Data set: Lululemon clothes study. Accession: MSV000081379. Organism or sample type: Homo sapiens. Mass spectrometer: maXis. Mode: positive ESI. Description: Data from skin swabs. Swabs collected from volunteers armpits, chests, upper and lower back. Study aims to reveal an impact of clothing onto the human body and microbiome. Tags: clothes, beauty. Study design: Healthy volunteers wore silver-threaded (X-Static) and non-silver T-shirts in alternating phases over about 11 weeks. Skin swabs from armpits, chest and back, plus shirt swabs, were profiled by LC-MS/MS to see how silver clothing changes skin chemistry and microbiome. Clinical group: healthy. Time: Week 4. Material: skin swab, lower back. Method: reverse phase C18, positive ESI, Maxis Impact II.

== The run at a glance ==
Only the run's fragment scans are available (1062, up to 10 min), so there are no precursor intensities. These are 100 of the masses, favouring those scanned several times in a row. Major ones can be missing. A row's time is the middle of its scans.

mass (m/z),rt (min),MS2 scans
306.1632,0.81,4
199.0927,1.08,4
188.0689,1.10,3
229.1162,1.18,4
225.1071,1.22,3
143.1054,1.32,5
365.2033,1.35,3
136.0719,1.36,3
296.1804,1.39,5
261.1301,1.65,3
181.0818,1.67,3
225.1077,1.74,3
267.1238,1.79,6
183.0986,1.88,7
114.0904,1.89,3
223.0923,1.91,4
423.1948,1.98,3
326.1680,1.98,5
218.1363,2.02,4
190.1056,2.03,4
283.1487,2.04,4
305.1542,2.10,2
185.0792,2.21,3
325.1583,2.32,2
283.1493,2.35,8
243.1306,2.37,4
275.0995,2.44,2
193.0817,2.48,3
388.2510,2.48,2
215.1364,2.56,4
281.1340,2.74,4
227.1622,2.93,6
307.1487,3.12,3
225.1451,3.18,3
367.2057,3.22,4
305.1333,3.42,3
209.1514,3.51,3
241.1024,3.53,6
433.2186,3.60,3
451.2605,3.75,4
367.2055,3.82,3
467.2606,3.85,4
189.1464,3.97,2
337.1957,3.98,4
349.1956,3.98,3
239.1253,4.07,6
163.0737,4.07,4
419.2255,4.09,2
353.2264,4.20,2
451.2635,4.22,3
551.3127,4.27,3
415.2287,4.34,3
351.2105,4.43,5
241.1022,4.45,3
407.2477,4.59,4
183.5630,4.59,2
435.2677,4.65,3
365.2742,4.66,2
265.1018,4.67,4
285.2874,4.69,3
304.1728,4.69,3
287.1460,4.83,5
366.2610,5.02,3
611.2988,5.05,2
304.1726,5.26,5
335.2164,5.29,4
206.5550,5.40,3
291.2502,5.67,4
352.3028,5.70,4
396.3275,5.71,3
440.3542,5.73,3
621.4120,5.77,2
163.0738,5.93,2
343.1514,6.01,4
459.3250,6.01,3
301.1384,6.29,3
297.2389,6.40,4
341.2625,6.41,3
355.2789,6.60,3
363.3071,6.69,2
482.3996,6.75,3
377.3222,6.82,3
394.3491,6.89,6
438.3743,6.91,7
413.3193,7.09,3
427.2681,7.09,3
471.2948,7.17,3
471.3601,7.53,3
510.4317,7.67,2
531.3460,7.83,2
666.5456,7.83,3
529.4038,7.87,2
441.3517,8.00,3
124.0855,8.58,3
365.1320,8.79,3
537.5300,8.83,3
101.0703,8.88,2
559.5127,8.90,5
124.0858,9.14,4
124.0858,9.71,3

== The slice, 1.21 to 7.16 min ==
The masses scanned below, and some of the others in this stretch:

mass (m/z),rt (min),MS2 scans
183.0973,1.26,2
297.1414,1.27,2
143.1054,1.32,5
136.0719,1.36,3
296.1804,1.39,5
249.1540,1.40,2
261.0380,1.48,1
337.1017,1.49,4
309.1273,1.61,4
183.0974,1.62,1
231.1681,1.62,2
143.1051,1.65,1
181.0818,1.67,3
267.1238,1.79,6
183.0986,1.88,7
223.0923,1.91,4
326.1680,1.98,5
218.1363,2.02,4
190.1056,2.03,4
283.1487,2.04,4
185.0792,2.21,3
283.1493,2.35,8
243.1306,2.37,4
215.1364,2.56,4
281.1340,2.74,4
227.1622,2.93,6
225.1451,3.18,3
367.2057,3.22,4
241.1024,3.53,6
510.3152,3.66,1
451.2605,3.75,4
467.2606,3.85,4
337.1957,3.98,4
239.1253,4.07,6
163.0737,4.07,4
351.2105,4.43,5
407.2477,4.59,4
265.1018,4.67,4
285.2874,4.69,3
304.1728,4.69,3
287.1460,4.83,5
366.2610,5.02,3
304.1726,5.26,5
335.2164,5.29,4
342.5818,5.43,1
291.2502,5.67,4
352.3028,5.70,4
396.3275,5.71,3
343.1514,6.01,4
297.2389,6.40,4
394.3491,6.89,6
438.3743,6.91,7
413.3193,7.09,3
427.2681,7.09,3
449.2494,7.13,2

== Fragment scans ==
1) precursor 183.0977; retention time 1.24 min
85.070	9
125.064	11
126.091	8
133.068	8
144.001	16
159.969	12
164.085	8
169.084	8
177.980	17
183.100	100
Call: Reads as inorganic or metal-containing ion. A better scan would help confirm this.

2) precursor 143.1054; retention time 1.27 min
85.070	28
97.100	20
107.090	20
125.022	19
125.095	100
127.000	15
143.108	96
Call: C8H15O2+; most likely C8H14O2 as [M+H]+. No structure assigned. A better scan would help confirm this.
Annotated peaks: m/z 97.100 C7H13+ (CH2O2 lost); m/z 125.095 C8H13O+ (H2O lost); m/z 143.108 C8H15O2+ precursor
Structure candidates for C8H14O2 [M+H]+, most likely first: gamma-Octanolactone, CCCCC1CCC(=O)O1 0.11; 4,6-dimethyloxepan-2-one, CC1COC(=O)CC(C)C1 0.04; 2,2,5,5-tetramethyloxolan-3-one, CC1(C)CC(=O)C(C)(C)O1 0.03; 4-hydroxy-6-methylhept-3-en-2-one, CC(=O)C=C(O)CC(C)C 0.03; not listed 0.79

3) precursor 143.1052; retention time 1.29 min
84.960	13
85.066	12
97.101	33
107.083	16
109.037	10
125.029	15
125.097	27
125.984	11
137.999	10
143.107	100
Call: C8H15O2+; most likely C8H14O2 as [M+H]+. No structure assigned.

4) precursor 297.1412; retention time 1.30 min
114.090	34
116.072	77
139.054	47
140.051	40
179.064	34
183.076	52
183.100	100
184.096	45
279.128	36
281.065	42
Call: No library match. Formula candidates: C14H21N2O5+ 0.12. By mass alone: 116.072 C5H10NO2+.

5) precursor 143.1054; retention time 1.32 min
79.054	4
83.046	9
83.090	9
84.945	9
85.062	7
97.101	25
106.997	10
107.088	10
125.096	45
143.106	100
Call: C8H15O2+; most likely C8H14O2 as [M+H]+. No structure assigned. A better scan would help confirm this.
Annotated peaks: m/z 79.054 C6H7+; m/z 97.101 C7H13+ (CH2O2 lost); m/z 125.096 C8H13O+ (H2O lost); m/z 143.106 C8H15O2+ precursor

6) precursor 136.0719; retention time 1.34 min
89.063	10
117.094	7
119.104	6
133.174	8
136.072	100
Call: Tentative composition C3H10N3O3+. A better scan would help confirm this.

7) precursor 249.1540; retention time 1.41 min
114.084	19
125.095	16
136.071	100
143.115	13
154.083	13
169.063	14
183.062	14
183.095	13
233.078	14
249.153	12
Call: Ion formula C12H22N2NaO2+; adduct and structure open. A better scan would help confirm this. Some main peaks are unassigned, so the spectrum may be mixed.

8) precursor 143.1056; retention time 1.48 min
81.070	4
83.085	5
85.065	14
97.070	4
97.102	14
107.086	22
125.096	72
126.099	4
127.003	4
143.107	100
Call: Ion formula C8H15O2+; adduct and structure open. A better scan would help confirm this.
Annotated peaks: m/z 81.070 C6H9+ (C2H6O2 lost); m/z 83.085 C6H11+ (C2H4O2 lost); m/z 85.065 C5H9O+ (C3H6O lost); m/z 97.102 C7H13+ (CH2O2 lost); m/z 107.086 C8H11+ (2 H2O lost); m/z 125.096 C8H13O+ (H2O lost); m/z 143.107 C8H15O2+ precursor

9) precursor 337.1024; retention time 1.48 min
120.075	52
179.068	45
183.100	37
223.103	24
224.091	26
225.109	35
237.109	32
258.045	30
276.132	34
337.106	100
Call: Ion formula C18H18NaO5+; adduct and structure open. This ion alone may not settle the call. Some main peaks are unassigned, so the spectrum may be mixed.

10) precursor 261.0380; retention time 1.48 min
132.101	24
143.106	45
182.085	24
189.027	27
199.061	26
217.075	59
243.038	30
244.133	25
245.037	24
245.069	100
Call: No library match. No formula scored well.

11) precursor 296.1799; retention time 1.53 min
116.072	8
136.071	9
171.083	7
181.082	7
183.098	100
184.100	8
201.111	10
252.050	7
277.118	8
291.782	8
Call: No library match. No formula scored well. By mass alone: 116.072 C5H10NO2+.

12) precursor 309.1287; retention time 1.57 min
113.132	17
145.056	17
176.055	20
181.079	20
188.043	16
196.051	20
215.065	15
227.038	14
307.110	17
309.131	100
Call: Tentative composition C14H22NaO6+. This ion alone may not settle the call.

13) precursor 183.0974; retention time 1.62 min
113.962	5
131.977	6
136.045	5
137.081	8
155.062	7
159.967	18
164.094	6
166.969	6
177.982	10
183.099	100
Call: Tentative composition C6H11N6O+. A better scan would help confirm this.

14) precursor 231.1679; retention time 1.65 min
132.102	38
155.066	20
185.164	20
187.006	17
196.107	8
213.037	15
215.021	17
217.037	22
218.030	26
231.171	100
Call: Tentative composition C11H23N2O3+. A better scan would help confirm this.

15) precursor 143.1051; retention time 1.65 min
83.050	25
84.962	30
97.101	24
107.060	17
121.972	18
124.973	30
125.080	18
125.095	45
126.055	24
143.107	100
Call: Tentative composition C8H15O2+.

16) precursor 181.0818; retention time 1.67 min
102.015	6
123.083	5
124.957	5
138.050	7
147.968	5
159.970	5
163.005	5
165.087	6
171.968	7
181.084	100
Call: Tentative composition C8H14NaO3+. This ion alone may not settle the call.

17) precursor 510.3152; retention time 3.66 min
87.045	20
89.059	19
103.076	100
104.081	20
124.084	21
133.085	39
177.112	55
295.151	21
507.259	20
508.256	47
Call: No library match. No formula scored well. By mass alone: 89.059 C4H9O2+, 87.045 C4H7O2+. Possible markers: 89.059 (polyethylene glycol unit).

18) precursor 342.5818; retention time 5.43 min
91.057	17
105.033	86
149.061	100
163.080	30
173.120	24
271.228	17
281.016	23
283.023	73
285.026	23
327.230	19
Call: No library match. No formula scored well.

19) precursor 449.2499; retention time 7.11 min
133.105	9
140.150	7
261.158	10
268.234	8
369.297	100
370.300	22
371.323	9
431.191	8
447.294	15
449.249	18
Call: Likely 2-[2-(2-tetradecoxyethoxy)ethoxy]ethyl hydrogen sulfate, CCCCCCCCCCCCCCOCCOCCOCCOS(=O)(=O)O or a close isomer (C20H42O7S, [M+Na]+). A better scan would help confirm this.
Annotated peaks: m/z 133.105 C7H17S+; m/z 369.297 C20H42NaO4+ (SO3 lost)

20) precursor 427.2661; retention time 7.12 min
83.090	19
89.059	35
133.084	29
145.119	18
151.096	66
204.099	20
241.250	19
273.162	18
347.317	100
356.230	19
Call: Comes out with scan 19, and together they fit one molecule, C20H42O7S, as [M+Na]+ there and [M+H]+ here. Going by this scan only: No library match. No formula scored well. By mass alone: 89.059 C4H9O2+. Possible markers: 89.059 (polyethylene glycol unit).

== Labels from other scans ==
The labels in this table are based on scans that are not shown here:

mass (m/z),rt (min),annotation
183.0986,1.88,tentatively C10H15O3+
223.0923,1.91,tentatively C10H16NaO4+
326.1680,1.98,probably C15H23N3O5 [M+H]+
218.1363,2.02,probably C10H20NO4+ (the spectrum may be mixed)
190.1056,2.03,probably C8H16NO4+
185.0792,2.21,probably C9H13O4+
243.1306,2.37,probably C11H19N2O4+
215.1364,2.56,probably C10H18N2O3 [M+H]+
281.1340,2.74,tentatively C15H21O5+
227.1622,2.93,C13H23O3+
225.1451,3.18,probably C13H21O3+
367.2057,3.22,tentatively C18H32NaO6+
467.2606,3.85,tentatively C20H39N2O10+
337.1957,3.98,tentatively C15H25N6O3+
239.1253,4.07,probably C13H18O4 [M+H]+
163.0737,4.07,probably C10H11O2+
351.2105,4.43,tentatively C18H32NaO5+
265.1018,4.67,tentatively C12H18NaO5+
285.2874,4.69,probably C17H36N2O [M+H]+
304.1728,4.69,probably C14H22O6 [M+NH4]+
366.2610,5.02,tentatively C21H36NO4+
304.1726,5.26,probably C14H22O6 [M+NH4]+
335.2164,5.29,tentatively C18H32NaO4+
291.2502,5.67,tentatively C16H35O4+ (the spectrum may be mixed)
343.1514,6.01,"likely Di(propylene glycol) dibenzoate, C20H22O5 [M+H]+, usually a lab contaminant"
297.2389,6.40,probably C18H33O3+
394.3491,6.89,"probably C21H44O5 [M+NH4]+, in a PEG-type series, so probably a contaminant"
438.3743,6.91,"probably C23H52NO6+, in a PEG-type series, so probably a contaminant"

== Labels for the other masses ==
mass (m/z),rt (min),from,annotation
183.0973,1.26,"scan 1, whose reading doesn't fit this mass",not assigned
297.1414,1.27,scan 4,not assigned
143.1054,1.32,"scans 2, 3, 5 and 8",probably C8H14O2 [M+H]+
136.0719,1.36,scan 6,tentatively C3H10N3O3+
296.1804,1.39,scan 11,not assigned
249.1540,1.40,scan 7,probably C12H22N2NaO2+ (the spectrum may be mixed)
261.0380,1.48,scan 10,not assigned
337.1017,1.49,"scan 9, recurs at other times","probably C18H18NaO5+ (the spectrum may be mixed) (perhaps background, or a peak's tail)"
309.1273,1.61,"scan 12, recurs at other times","tentatively C14H22NaO6+ (perhaps background, or a peak's tail)"
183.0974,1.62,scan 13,tentatively C6H11N6O+
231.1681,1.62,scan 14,tentatively C11H23N2O3+
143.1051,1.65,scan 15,tentatively C8H15O2+
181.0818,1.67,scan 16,tentatively C8H14NaO3+
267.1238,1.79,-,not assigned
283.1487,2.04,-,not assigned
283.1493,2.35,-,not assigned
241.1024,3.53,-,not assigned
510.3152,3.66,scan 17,not assigned
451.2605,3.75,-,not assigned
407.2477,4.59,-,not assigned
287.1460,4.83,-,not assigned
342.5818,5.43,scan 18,not assigned
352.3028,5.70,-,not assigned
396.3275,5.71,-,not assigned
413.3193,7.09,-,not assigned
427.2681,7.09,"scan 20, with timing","probably [M+H]+ of the molecule that gives 449.2494 (C20H42O7S), usually a lab contaminant"
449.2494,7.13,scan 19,"likely 2-[2-(2-tetradecoxyethoxy)ethoxy]ethyl hydrogen sulfate or an isomer, C20H42O7S [M+Na]+, usually a lab contaminant"

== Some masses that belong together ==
- At 7.13 min, 2 masses probably come from one molecule, likely 2-[2-(2-tetradecoxyethoxy)ethoxy]ethyl hydrogen sulfate or an isomer (C20H42O7S), usually a lab contaminant: 449.2494 [M+Na]+ and 427.2681 [M+H]+.